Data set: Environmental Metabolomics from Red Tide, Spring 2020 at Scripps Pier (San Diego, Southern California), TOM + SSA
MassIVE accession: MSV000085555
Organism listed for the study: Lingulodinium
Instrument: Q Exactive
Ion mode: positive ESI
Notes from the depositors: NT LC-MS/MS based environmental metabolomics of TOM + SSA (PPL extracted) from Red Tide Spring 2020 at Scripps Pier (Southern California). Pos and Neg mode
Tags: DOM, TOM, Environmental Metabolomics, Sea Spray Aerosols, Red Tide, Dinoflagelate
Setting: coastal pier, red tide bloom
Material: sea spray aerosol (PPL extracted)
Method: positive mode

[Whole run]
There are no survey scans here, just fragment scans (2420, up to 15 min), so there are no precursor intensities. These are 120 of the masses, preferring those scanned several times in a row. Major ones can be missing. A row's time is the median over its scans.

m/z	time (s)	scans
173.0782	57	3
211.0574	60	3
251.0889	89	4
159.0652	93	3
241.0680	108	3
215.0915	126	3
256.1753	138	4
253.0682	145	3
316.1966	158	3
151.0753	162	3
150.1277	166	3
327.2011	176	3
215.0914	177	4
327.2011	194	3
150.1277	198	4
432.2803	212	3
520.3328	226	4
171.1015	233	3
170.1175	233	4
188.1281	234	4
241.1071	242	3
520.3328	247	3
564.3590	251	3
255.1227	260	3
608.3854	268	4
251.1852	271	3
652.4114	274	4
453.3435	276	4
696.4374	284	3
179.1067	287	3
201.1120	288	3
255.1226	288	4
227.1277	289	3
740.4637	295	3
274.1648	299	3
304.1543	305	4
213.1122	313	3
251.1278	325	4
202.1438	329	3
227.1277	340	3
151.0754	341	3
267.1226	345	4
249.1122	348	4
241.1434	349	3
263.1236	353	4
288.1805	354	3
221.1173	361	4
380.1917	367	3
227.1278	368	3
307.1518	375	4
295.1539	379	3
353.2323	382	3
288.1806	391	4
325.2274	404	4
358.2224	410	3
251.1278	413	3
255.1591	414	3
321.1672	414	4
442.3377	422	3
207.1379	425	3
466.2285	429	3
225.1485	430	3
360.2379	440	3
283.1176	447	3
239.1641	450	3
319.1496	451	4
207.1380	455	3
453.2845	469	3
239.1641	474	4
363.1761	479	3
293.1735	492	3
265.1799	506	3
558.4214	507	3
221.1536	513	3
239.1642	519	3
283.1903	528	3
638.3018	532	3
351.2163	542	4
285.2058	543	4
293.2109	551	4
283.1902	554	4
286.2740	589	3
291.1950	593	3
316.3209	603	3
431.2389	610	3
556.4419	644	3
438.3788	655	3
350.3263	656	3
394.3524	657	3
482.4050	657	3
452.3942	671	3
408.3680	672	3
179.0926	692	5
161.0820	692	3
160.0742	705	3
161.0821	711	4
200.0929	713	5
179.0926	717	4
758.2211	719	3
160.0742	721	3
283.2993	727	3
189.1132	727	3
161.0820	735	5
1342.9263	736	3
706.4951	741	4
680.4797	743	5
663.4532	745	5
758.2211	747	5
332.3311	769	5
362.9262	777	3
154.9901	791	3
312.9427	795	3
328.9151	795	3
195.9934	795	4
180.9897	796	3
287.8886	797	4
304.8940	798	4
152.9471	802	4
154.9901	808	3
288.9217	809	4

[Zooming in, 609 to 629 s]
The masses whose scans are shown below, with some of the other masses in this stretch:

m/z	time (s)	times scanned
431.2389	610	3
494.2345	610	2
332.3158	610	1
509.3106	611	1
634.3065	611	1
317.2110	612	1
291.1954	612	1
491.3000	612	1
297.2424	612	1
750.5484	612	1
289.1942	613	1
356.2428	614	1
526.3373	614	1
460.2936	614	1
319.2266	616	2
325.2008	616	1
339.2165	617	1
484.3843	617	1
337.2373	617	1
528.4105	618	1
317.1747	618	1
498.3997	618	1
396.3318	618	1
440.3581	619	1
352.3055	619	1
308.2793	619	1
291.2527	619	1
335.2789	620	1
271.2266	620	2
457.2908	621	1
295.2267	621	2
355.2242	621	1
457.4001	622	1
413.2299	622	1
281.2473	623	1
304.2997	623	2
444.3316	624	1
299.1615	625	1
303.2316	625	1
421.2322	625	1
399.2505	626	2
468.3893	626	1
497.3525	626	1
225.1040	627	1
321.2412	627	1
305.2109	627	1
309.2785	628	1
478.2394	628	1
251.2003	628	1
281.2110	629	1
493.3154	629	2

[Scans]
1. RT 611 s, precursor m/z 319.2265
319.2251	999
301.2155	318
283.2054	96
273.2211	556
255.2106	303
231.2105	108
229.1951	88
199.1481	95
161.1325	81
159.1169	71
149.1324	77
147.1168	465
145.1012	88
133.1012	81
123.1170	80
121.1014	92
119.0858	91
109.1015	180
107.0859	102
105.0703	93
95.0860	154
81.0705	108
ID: Mass differences fit 2 H2O to 283.2054, CH2O2 to 273.2211, CH2O2 + H2O to 255.2106. Fragments with one fitting formula: 161.1325 C12H17+, 159.1169 C12H15+, 149.1324 C11H17+, 147.1168 C11H15+, 145.1012 C11H13+, 123.1170 C9H15+, 119.0858 C9H11+, 109.1015 C8H13+, 107.0859 C8H11+, 105.0703 C8H9+, 95.0860 C7H11+, 81.0705 C6H9+. Formula: undetermined. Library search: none.

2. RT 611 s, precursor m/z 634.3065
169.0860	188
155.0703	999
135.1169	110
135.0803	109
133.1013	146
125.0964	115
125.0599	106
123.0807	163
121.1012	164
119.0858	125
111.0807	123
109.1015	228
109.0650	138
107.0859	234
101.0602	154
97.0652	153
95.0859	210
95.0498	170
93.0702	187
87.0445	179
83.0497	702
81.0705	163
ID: Ion formula probably C29H48NO14+. Confidence 0.63.
Fragment ions:
  169.0860 C9H13O3+
  155.0703 C8H11O3+
  135.1169 C10H15+
  125.0964 C8H13O+
  125.0599 C7H9O2+
  119.0858 C9H11+
  111.0807 C7H11O+
  109.1015 C8H13+
  109.0650 C7H9O+
  107.0859 C8H11+
  101.0602 C5H9O2+
  97.0652 C6H9O+
  95.0859 C7H11+
  95.0498 C6H7O+
  93.0702 C7H9+
  87.0445 C4H7O2+
  83.0497 C5H7O+
  81.0705 C6H9+

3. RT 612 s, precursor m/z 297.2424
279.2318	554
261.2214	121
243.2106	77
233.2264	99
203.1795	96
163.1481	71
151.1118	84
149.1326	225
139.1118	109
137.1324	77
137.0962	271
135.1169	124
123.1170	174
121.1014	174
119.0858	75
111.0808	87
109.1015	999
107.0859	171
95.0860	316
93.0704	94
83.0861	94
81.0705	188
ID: Ion formula C18H33O3+; adduct and structure open. Confidence 1.00.
Fragment ions:
  279.2318 C18H31O2+ loss of H2O
  261.2214 C18H29O+ loss of 2 H2O
  243.2106 C18H27+ loss of 3 H2O
  233.2264 C17H29+ loss of CH2O2 + H2O
  203.1795 C15H23+
  163.1481 C12H19+ loss of C6H14O3
  151.1118 C10H15O+ loss of C8H18O2
  149.1326 C11H17+ loss of C7H16O3
  139.1118 C9H15O+ loss of C9H18O2
  137.1324 C10H17+ loss of C8H16O3
  135.1169 C10H15+ loss of C8H18O3
  123.1170 C9H15+ loss of C9H18O3
  119.0858 C9H11+
  111.0808 C7H11O+ loss of C11H22O2
  109.1015 C8H13+ loss of C10H20O3
  107.0859 C8H11+ loss of C10H22O3
  95.0860 C7H11+
  93.0704 C7H9+
  83.0861 C6H11+
  81.0705 C6H9+

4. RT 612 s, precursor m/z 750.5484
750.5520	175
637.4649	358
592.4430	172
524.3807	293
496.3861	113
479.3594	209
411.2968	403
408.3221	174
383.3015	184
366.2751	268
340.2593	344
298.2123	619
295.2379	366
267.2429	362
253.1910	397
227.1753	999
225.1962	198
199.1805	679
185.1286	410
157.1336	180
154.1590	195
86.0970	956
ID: C39H72N7O7+; most likely C39H71N7O7 as [M+H]+. No structure assigned. Confidence 0.99. Likely class: Carboxylic acids and derivatives.
Structure candidates for C39H71N7O7 [M+H]+, most likely first:
  0.13 CC(C)CC1NC(=O)C(C)NC(=O)C(CC(C)C)NC(=O)C(CC(C)C)NC(=O)C(CC(C)C)NC(=O)C(CC(C)C)NC(=O)C(CC(C)C)NC1=O (in silico)
  0.87 other
Fragment ions:
  750.5520 precursor
  637.4649 C33H61N6O6+ loss of C6H11NO
  592.4430 C32H58N5O5+ loss of C7H14N2O2
  524.3807 C27H50N5O5+
  496.3861 C26H50N5O4+
  479.3594 C26H47N4O4+
  411.2968 C21H39N4O4+
  408.3221 C23H42N3O3+
  383.3015 C20H39N4O3+
  366.2751 C20H36N3O3+
  340.2593 C18H34N3O3+
  298.2123 C15H28N3O3+
  295.2379 C17H31N2O2+
  267.2429 C16H31N2O+
  253.1910 C14H25N2O2+
  227.1753 C12H23N2O2+
  225.1962 C13H25N2O+
  199.1805 C11H23N2O+
  185.1286 C9H17N2O2+
  157.1336 C8H17N2O+
  154.1590 C10H20N+
  86.0970 C5H12N+

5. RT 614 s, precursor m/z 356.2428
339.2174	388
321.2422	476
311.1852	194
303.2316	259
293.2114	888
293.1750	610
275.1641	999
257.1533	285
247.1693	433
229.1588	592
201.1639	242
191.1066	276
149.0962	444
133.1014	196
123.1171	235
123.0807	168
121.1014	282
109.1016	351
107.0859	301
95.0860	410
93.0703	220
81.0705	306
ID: Ion formula C19H34NO5+; adduct and structure open. Confidence 1.00.
Fragment ions:
  339.2174 C19H31O5+ loss of NH3
  311.1852 C17H27O5+ loss of C2H7N
  293.2114 C18H29O3+ loss of CH5NO2
  293.1750 C17H25O4+
  275.1641 C17H23O3+
  257.1533 C17H21O2+
  247.1693 C16H23O2+
  229.1588 C16H21O+
  191.1066 C12H15O2+
  123.1171 C9H15+
  109.1016 C8H13+
  107.0859 C8H11+
  95.0860 C7H11+
  93.0703 C7H9+
  81.0705 C6H9+

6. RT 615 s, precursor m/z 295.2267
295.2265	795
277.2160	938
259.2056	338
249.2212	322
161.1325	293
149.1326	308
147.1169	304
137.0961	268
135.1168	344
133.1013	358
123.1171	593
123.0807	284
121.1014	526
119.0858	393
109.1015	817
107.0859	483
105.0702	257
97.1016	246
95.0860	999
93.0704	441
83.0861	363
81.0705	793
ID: Ion formula C18H31O3+; adduct and structure open. Confidence 1.00.
Fragment ions:
  295.2265 precursor
  277.2160 C18H29O2+ loss of H2O
  259.2056 C18H27O+ loss of 2 H2O
  249.2212 C17H29O+ loss of CH2O2
  161.1325 C12H17+ loss of C6H14O3
  149.1326 C11H17+ loss of C7H14O3
  147.1169 C11H15+ loss of C7H16O3
  135.1168 C10H15+ loss of C8H16O3
  123.1171 C9H15+ loss of C9H16O3
  119.0858 C9H11+ loss of C9H20O3
  109.1015 C8H13+ loss of C10H18O3
  107.0859 C8H11+ loss of C10H20O3
  105.0702 C8H9+ loss of C10H22O3
  97.1016 C7H13+ loss of C11H18O3
  95.0860 C7H11+
  93.0704 C7H9+
  83.0861 C6H11+
  81.0705 C6H9+

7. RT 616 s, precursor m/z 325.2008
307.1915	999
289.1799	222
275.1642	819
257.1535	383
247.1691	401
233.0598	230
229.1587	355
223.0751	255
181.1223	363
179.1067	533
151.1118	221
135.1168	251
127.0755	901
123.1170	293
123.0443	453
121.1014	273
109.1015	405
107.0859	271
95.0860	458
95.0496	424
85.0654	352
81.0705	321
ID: Ion formula C18H29O5+; adduct and structure open. Confidence 1.00.
Fragment ions:
  307.1915 C18H27O4+ loss of H2O
  289.1799 C18H25O3+ loss of 2 H2O
  275.1642 C17H23O3+
  257.1535 C17H21O2+
  247.1691 C16H23O2+ loss of C2H6O3
  229.1587 C16H21O+
  181.1223 C11H17O2+ loss of C7H12O3
  179.1067 C11H15O2+ loss of C7H14O3
  151.1118 C10H15O+ loss of C8H14O4
  135.1168 C10H15+ loss of C8H14O5
  127.0755 C7H11O2+ loss of C11H18O3
  123.1170 C9H15+
  123.0443 C7H7O2+
  109.1015 C8H13+
  107.0859 C8H11+
  95.0860 C7H11+
  95.0496 C6H7O+
  85.0654 C5H9O+
  81.0705 C6H9+

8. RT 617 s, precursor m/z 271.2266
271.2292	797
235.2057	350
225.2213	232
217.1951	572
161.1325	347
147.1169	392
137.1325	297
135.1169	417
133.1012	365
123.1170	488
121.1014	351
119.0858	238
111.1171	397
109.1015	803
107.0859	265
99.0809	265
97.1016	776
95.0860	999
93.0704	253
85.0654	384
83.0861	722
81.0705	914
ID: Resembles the [M+H]+ spectrum of 12-Hydroxy lauric acid (O=C(O)CCCCCCCCCCCO, m/z 217.1798); the precursor differs by +C4H6. (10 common, 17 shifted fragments) So [M+H]+ of C16H30O3. Treat the relationship as a lead only.
Fragment ions:
  271.2292 precursor
  235.2057 C16H27O+ loss of 2 H2O
  217.1951 C16H25+ loss of 3 H2O
  147.1169 C11H15+
  137.1325 C10H17+ loss of C6H14O3
  135.1169 C10H15+
  123.1170 C9H15+ loss of C7H16O3
  111.1171 C8H15+ loss of C8H16O3
  109.1015 C8H13+ loss of C8H18O3
  107.0859 C8H11+
  99.0809 C6H11O+ loss of C10H20O2
  97.1016 C7H13+ loss of C9H18O3
  95.0860 C7H11+ loss of C9H20O3
  93.0704 C7H9+
  85.0654 C5H9O+ loss of C11H22O2
  83.0861 C6H11+ loss of C10H20O3
  81.0705 C6H9+ loss of C10H22O3

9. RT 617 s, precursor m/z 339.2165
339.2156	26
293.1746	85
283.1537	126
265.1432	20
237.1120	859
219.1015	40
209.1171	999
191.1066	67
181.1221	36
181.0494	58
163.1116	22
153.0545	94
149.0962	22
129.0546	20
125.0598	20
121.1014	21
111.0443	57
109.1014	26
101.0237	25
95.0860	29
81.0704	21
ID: C19H31O5+; most likely C19H30O5 as [M+H]+. No structure assigned. Confidence 0.96.
Fragment ions:
  339.2156 precursor
  293.1746 C17H25O4+ loss of C2H6O
  283.1537 C15H23O5+ loss of C4H8
  237.1120 C13H17O4+ loss of C6H14O
  209.1171 C12H17O3+ loss of C7H14O2
  191.1066 C12H15O2+ loss of C7H16O3
  181.0494 C9H9O4+ loss of C10H22O
  153.0545 C8H9O3+ loss of C11H22O2
  111.0443 C6H7O2+

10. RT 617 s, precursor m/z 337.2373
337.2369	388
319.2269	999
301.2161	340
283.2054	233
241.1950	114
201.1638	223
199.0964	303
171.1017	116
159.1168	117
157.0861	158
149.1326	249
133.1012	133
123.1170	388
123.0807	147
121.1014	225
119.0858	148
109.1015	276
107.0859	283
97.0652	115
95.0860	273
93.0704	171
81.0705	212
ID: C20H33O4+; most likely C20H32O4 as [M+H]+. No structure assigned. Confidence 0.89.
Fragment ions:
  337.2369 precursor
  319.2269 C20H31O3+ loss of H2O
  301.2161 C20H29O2+ loss of 2 H2O
  283.2054 C20H27O+ loss of 3 H2O
  241.1950 C18H25+
  201.1638 C15H21+ loss of C5H12O4
  199.0964 C10H15O4+ loss of C10H18
  171.1017 C9H15O3+ loss of C11H18O
  159.1168 C12H15+ loss of C8H18O4
  157.0861 C8H13O3+ loss of C12H20O
  149.1326 C11H17+ loss of C9H16O4
  123.1170 C9H15+
  119.0858 C9H11+
  109.1015 C8H13+
  107.0859 C8H11+
  97.0652 C6H9O+
  95.0860 C7H11+
  93.0704 C7H9+
  81.0705 C6H9+

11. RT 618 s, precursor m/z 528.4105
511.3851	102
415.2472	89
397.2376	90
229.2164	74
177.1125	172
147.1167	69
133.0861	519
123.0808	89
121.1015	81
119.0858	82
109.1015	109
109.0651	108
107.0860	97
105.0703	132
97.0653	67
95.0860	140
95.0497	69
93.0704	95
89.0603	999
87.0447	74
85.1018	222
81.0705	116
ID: C26H58NO9+; most likely C26H54O9 as [M+NH4]+. No structure assigned. Confidence 0.95.
Structure candidates for C26H54O9 [M+NH4]+, most likely first:
  0.46 CCCCCCCCCCOCCOCCOCCOCCOCCOCCOCCOCCO
  0.05 CC(C)CCCCCCCOCCOCCOCCOCCOCCOCCOCCOCCO
  0.49 other
Fragment ions:
  511.3851 C26H55O9+ loss of NH3
  229.2164 C14H29O2+
  177.1125 C8H17O4+
  147.1167 C11H15+
  119.0858 C9H11+
  109.1015 C8H13+
  109.0651 C7H9O+
  107.0860 C8H11+
  105.0703 C8H9+
  97.0653 C6H9O+
  95.0860 C7H11+
  95.0497 C6H7O+
  93.0704 C7H9+
  89.0603 C4H9O2+
  87.0447 C4H7O2+
  85.1018 C6H13+
  81.0705 C6H9+

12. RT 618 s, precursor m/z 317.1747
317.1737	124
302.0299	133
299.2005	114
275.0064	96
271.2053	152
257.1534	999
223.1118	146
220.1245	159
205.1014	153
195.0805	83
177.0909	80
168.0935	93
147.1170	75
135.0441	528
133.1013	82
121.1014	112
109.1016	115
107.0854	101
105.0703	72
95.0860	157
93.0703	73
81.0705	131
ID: C19H25O4+; most likely C19H24O4 as [M+H]+. No structure assigned. Confidence 0.84.
Fragment ions:
  317.1737 precursor
  257.1534 C17H21O2+ loss of C2H4O2
  223.1118 C16H15O+
  220.1245 C17H16+•
  205.1014 C16H13+
  177.0909 C11H13O2+ loss of C8H12O2
  147.1170 C11H15+ loss of C8H10O4
  135.0441 C8H7O2+ loss of C11H18O2
  109.1016 C8H13+
  107.0854 C8H11+
  105.0703 C8H9+
  95.0860 C7H11+
  93.0703 C7H9+
  81.0705 C6H9+

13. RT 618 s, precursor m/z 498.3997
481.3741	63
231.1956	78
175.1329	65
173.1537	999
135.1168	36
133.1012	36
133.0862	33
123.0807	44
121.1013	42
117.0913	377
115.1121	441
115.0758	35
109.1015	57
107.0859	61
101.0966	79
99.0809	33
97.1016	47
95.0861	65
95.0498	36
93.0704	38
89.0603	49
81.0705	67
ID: C25H56NO8+; most likely C25H52O8 as [M+NH4]+. No structure assigned. Confidence 0.95. Likely class: Organooxygen compounds.
Structure candidates for C25H52O8 [M+NH4]+, most likely first:
  0.30 CCCCOCC(C)OCC(C)OCC(C)OCC(C)OCC(C)OCC(C)OCC(C)O
  0.05 CC(C)COC(C)COC(C)COC(C)COC(C)COC(C)COC(C)COC(C)CO
  0.04 CCCCOC(C)COC(C)COC(C)COC(C)COC(C)COC(C)COC(C)CO
  0.61 other
Fragment ions:
  481.3741 C25H53O8+ loss of NH3
  231.1956 C13H27O3+
  175.1329 C9H19O3+
  173.1537 C10H21O2+
  117.0913 C6H13O2+
  115.1121 C7H15O+
  109.1015 C8H13+
  107.0859 C8H11+
  101.0966 C6H13O+
  97.1016 C7H13+
  95.0861 C7H11+
  89.0603 C4H9O2+
  81.0705 C6H9+

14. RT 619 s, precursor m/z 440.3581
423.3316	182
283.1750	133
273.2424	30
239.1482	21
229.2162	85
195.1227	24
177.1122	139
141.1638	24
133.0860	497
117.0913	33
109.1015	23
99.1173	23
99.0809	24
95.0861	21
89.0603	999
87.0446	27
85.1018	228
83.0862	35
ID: C22H50NO7+; most likely C22H46O7 as [M+NH4]+. No structure assigned. Confidence 0.99.
Structure candidates for C22H46O7 [M+NH4]+, most likely first:
  0.45 CCCCCCCCCCOCCOCCOCCOCCOCCOCCO
  0.06 CC(C)CCCCCCCOCCOCCOCCOCCOCCOCCO
  0.49 other
Fragment ions:
  423.3316 C22H47O7+ loss of NH3
  283.1750 C12H27O7+ loss of C10H23N
  229.2162 C14H29O2+
  177.1122 C8H17O4+
  89.0603 C4H9O2+
  85.1018 C6H13+

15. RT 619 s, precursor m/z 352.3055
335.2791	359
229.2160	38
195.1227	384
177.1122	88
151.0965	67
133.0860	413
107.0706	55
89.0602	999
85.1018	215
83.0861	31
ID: C18H42NO5+; most likely C18H38O5 as [M+NH4]+. No structure assigned. Confidence 0.99.
Structure candidates for C18H38O5 [M+NH4]+, most likely first:
  0.37 2-[2-[2-(2-decoxyethoxy)ethoxy]ethoxy]ethanol, CCCCCCCCCCOCCOCCOCCOCCO
  0.05 2-[2-[2-[2-(8-methylnonoxy)ethoxy]ethoxy]ethoxy]ethanol, CC(C)CCCCCCCOCCOCCOCCOCCO
  0.58 other
Fragment ions:
  335.2791 C18H39O5+ loss of NH3
  195.1227 C8H19O5+ loss of C10H23N
  151.0965 C6H15O4+
  107.0706 C4H11O3+
  85.1018 C6H13+

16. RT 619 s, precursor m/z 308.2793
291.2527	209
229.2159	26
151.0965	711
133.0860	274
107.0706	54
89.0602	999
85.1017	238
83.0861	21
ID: [M+NH4]+ of C16H34O4; a weak lead is 2-[2-(2-decoxyethoxy)ethoxy]ethanol, CCCCCCCCCCOCCOCCOCCO or something close to it. Confidence 0.56. Likely class: Organooxygen compounds.
Fragment ions:
  291.2527 C16H35O4+ loss of NH3
  151.0965 C6H15O4+ loss of C10H23N
  107.0706 C4H11O3+
  85.1017 C6H13+

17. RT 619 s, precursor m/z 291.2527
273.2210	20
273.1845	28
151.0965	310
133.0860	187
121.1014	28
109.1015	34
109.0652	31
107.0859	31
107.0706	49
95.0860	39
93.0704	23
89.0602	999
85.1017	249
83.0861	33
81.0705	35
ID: Elutes with scan 16, and together they fit one molecule, C16H34O4, as [M+NH4]+ there and [M+H]+ here. That would make the ion C16H35O4+.
Fragment ions:
  151.0965 C6H15O4+ loss of C10H20
  107.0706 C4H11O3+ loss of C12H24O
  85.1017 C6H13+

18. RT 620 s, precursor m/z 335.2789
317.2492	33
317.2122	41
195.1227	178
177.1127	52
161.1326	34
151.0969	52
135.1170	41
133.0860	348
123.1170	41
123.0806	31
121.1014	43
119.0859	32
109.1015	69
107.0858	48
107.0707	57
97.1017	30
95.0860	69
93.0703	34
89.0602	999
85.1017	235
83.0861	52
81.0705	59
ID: Comes out with scan 15, and together they fit one molecule, C18H38O5, as [M+NH4]+ there and [M+H]+ here. That would make the ion C18H39O5+.
Fragment ions:
  195.1227 C8H19O5+ loss of C10H20
  151.0969 C6H15O4+ loss of C12H24O
  135.1170 C10H15+
  123.1170 C9H15+
  109.1015 C8H13+
  107.0858 C8H11+
  107.0707 C4H11O3+
  95.0860 C7H11+
  85.1017 C6H13+
  83.0861 C6H11+
  81.0705 C6H9+

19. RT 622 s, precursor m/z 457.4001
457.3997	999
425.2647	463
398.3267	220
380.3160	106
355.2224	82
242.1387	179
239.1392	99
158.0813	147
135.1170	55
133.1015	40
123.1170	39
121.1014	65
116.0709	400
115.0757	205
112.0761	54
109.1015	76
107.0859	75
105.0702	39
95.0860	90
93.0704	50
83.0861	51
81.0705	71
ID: Ion formula probably C26H53N2O4+. This scan alone may not settle the call. Confidence 0.87.
Fragment ions:
  457.3997 precursor
  398.3267 C23H44NO4+ loss of C3H9N
  380.3160 C23H42NO3+
  242.1387 C12H20NO4+
  158.0813 C7H12NO3+
  135.1170 C10H15+
  123.1170 C9H15+
  116.0709 C5H10NO2+
  115.0757 C6H11O2+
  112.0761 C6H10NO+
  109.1015 C8H13+
  107.0859 C8H11+
  105.0702 C8H9+
  95.0860 C7H11+
  93.0704 C7H9+
  83.0861 C6H11+
  81.0705 C6H9+

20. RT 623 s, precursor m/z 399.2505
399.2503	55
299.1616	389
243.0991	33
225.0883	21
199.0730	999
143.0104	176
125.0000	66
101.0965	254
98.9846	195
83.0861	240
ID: C18H39O7P, seen as [M+H]+. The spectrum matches Tri(butoxyethyl)phosphate, CCCCOCCOP(=O)(OCCOCCCC)OCCOCCCC (MSI level 2).
Fragment ions:
  399.2503 precursor
  299.1616 C12H28O6P+ loss of C6H12O
  243.0991 C8H20O6P+ loss of C10H20O
  225.0883 C8H18O5P+ loss of C10H22O2
  199.0730 C6H16O5P+
  143.0104 C2H8O5P+
  125.0000 C2H6O4P+
  101.0965 C6H13O+
  98.9846 H4O4P+
  83.0861 C6H11+

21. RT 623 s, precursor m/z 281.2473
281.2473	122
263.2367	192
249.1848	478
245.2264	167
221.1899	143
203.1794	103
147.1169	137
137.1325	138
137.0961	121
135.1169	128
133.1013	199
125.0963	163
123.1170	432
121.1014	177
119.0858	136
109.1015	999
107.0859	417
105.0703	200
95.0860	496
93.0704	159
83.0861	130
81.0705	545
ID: Ion formula C18H33O2+; adduct and structure open. Confidence 1.00.
Fragment ions:
  281.2473 precursor
  263.2367 C18H31O+ loss of H2O
  245.2264 C18H29+ loss of 2 H2O
  221.1899 C15H25O+ loss of C3H8O
  203.1794 C15H23+
  147.1169 C11H15+
  137.1325 C10H17+ loss of C8H16O2
  135.1169 C10H15+ loss of C8H18O2
  125.0963 C8H13O+ loss of C10H20O
  123.1170 C9H15+ loss of C9H18O2
  119.0858 C9H11+
  109.1015 C8H13+ loss of C10H20O2
  107.0859 C8H11+ loss of C10H22O2
  105.0703 C8H9+
  95.0860 C7H11+ loss of C11H22O2
  93.0704 C7H9+ loss of C11H24O2
  83.0861 C6H11+ loss of C12H22O2
  81.0705 C6H9+

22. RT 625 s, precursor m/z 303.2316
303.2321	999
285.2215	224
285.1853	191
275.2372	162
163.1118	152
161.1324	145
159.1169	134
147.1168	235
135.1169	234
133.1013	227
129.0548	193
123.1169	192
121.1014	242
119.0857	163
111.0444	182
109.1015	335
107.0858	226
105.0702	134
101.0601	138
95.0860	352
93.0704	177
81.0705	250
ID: Ion formula C20H31O2+; adduct and structure open. Confidence 1.00.
Fragment ions:
  303.2321 precursor
  285.2215 C20H29O+ loss of H2O
  275.2372 C19H31O+ loss of CO
  163.1118 C11H15O+ loss of C9H16O
  161.1324 C12H17+ loss of C8H14O2
  159.1169 C12H15+ loss of C8H16O2
  147.1168 C11H15+ loss of C9H16O2
  135.1169 C10H15+ loss of C10H16O2
  123.1169 C9H15+ loss of C11H16O2
  119.0857 C9H11+ loss of C11H20O2
  111.0444 C6H7O2+ loss of C14H24
  109.1015 C8H13+ loss of C12H18O2
  107.0858 C8H11+ loss of C12H20O2
  105.0702 C8H9+ loss of C12H22O2
  101.0601 C5H9O2+
  95.0860 C7H11+
  93.0704 C7H9+
  81.0705 C6H9+

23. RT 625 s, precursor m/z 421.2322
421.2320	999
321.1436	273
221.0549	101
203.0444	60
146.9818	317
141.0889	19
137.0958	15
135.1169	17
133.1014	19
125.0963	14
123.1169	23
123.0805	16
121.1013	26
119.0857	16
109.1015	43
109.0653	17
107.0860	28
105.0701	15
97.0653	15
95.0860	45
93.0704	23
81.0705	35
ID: Appears at about the same time as scan 20, and together they fit one molecule, C18H39O7P, as [M+H]+ there and [M+Na]+ here. That would make the ion C18H39NaO7P+.
Structure candidates for C18H39O7P [M+Na]+, most likely first:
  0.16 Tri(butoxyethyl)phosphate, CCCCOCCOP(=O)(OCCOCCCC)OCCOCCCC
  0.84 other
Fragment ions:
  421.2320 precursor
  321.1436 C12H27NaO6P+ loss of C6H12O
  221.0549 C6H15NaO5P+
  203.0444 C6H13NaO4P+
  146.9818 C2H5NaO4P+
  141.0889 C6H14NaO2+
  135.1169 C10H15+
  125.0963 C8H13O+
  123.1169 C9H15+
  119.0857 C9H11+
  109.1015 C8H13+
  109.0653 C7H9O+
  107.0860 C8H11+
  105.0701 C8H9+
  97.0653 C6H9O+
  95.0860 C7H11+
  93.0704 C7H9+
  81.0705 C6H9+

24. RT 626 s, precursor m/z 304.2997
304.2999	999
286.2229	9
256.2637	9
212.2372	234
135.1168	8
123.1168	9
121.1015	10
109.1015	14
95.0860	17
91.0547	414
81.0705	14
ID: [M]+ of C21H38N: Benzododecinium, CCCCCCCCCCCC[N+](C)(C)Cc1ccccc1, or an isomer much like it. Confidence 0.96.
Fragment ions:
  304.2999 precursor
  212.2372 C14H30N+ loss of C7H8
  95.0860 C7H11+
  91.0547 C7H7+

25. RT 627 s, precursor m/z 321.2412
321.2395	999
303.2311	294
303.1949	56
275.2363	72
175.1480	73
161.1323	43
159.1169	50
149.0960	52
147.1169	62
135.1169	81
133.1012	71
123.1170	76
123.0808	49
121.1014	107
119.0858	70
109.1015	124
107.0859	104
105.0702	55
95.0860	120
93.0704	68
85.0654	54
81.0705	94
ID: 6-Oxocativic acid, C20H32O3, [M+H]+, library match (level 2). SMILES CC1=CC(=O)C2C(C)(C)CCCC2(C)C1CCC(C)CC(=O)O The isomer CC1=C(CCC(C)CC(=O)O)C2(C)CCCC(C)(C)C2C(=O)C1 fits about as well.
Fragment ions:
  321.2395 precursor
  175.1480 C13H19+ loss of C7H14O3
  161.1323 C12H17+ loss of C8H16O3
  159.1169 C12H15+ loss of C8H18O3
  147.1169 C11H15+ loss of C9H18O3
  135.1169 C10H15+ loss of C10H18O3
  123.1170 C9H15+ loss of C11H18O3
  119.0858 C9H11+
  109.1015 C8H13+
  107.0859 C8H11+
  105.0702 C8H9+
  95.0860 C7H11+
  93.0704 C7H9+
  81.0705 C6H9+

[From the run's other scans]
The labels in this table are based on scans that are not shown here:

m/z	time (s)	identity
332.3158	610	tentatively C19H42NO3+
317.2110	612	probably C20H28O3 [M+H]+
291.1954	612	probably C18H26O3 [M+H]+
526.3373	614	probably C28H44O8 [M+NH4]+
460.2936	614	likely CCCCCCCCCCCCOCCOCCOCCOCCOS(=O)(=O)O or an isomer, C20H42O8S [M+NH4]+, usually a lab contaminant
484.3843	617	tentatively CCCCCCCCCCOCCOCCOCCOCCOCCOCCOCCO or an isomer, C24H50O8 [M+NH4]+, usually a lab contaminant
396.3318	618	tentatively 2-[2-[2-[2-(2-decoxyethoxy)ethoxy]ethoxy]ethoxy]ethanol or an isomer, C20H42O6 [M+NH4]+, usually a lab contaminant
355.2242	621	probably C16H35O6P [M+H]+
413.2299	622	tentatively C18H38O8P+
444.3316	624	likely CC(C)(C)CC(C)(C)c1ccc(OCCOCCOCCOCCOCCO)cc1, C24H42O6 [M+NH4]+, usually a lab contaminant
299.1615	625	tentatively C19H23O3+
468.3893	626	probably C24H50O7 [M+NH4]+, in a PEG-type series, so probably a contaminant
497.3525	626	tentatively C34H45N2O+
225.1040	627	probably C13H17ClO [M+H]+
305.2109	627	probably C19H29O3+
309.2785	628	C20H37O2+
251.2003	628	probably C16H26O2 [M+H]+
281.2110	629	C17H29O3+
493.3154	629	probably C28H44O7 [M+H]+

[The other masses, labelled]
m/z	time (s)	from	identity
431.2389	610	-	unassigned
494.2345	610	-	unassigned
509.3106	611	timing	probably [M+H]+ of the molecule that gives 526.3373 (C28H44O8)
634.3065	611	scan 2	tentatively C29H48NO14+
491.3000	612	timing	probably [M+H-H2O]+ of the molecule that gives 526.3373 (C28H44O8)
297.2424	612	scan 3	C18H33O3+
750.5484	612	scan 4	probably C39H71N7O7 [M+H]+
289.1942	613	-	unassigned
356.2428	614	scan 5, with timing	probably [M+NH4]+ of the molecule that gives 339.2165 (C19H30O5)
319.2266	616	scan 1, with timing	probably [M+H-H2O]+ of the molecule that gives 337.2373 (C20H32O4)
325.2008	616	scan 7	C18H29O5+
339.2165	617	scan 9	probably C19H30O5 [M+H]+
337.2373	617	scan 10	probably C20H32O4 [M+H]+
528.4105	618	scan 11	probably C26H54O9 [M+NH4]+, in a PEG-type series, so probably a contaminant
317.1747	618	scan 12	probably C19H24O4 [M+H]+
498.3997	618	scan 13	probably C25H52O8 [M+NH4]+, in a PEG-type series, so probably a contaminant
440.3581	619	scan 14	probably C22H46O7 [M+NH4]+, in a PEG-type series, so probably a contaminant
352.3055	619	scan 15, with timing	probably [M+NH4]+ of the molecule that gives 335.2789 (C18H38O5)
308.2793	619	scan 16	tentatively 2-[2-(2-decoxyethoxy)ethoxy]ethanol or an isomer, C16H34O4 [M+NH4]+, usually a lab contaminant
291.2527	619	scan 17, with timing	probably [M+H]+ of the molecule that gives 308.2793 (tentatively 2-[2-(2-decoxyethoxy)ethoxy]ethanol or an isomer), usually a lab contaminant
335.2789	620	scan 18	probably C18H38O5 [M+H]+
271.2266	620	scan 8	probably C16H30O3 [M+H]+
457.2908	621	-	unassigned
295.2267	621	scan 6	C18H31O3+
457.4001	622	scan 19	tentatively C26H53N2O4+
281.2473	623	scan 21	C18H33O2+
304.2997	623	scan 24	Benzododecinium or an isomer, C21H38N [M]+, usually a lab contaminant
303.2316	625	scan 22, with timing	probably [M+H-H2O]+ of the molecule that gives 321.2412 (putatively 6-Oxocativic acid or an isomer)
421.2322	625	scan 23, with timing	probably [M+Na]+ of the molecule that gives 399.2505 (putatively Tri(butoxyethyl)phosphate), usually a lab contaminant
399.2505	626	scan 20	putatively Tri(butoxyethyl)phosphate, C18H39O7P [M+H]+, usually a lab contaminant
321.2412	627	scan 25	putatively 6-Oxocativic acid or an isomer, C20H32O3 [M+H]+
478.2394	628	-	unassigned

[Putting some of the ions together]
- At 614 s, 3 masses probably come from one molecule, C28H44O8: 526.3373 [M+NH4]+, 509.3106 [M+H]+ and 491.3000 [M+H-H2O]+.
- At 617 s, 2 masses probably come from one molecule, C19H30O5: 339.2165 [M+H]+ and 356.2428 [M+NH4]+.
- At 617 s, 2 masses probably come from one molecule, C20H32O4: 337.2373 [M+H]+ and 319.2266 [M+H-H2O]+.
- At 619 s, 2 masses probably come from one molecule, tentatively 2-[2-(2-decoxyethoxy)ethoxy]ethanol or an isomer (C16H34O4), usually a lab contaminant: 308.2793 [M+NH4]+ and 291.2527 [M+H]+.
- At 620 s, 2 masses probably come from one molecule, C18H38O5: 335.2789 [M+H]+ and 352.3055 [M+NH4]+.
- At 626 s, 2 masses probably come from one molecule, putatively Tri(butoxyethyl)phosphate (C18H39O7P), usually a lab contaminant: 399.2505 [M+H]+ and 421.2322 [M+Na]+.
- At 627 s, 2 masses probably come from one molecule, putatively 6-Oxocativic acid or an isomer (C20H32O3): 321.2412 [M+H]+ and 303.2316 [M+H-H2O]+.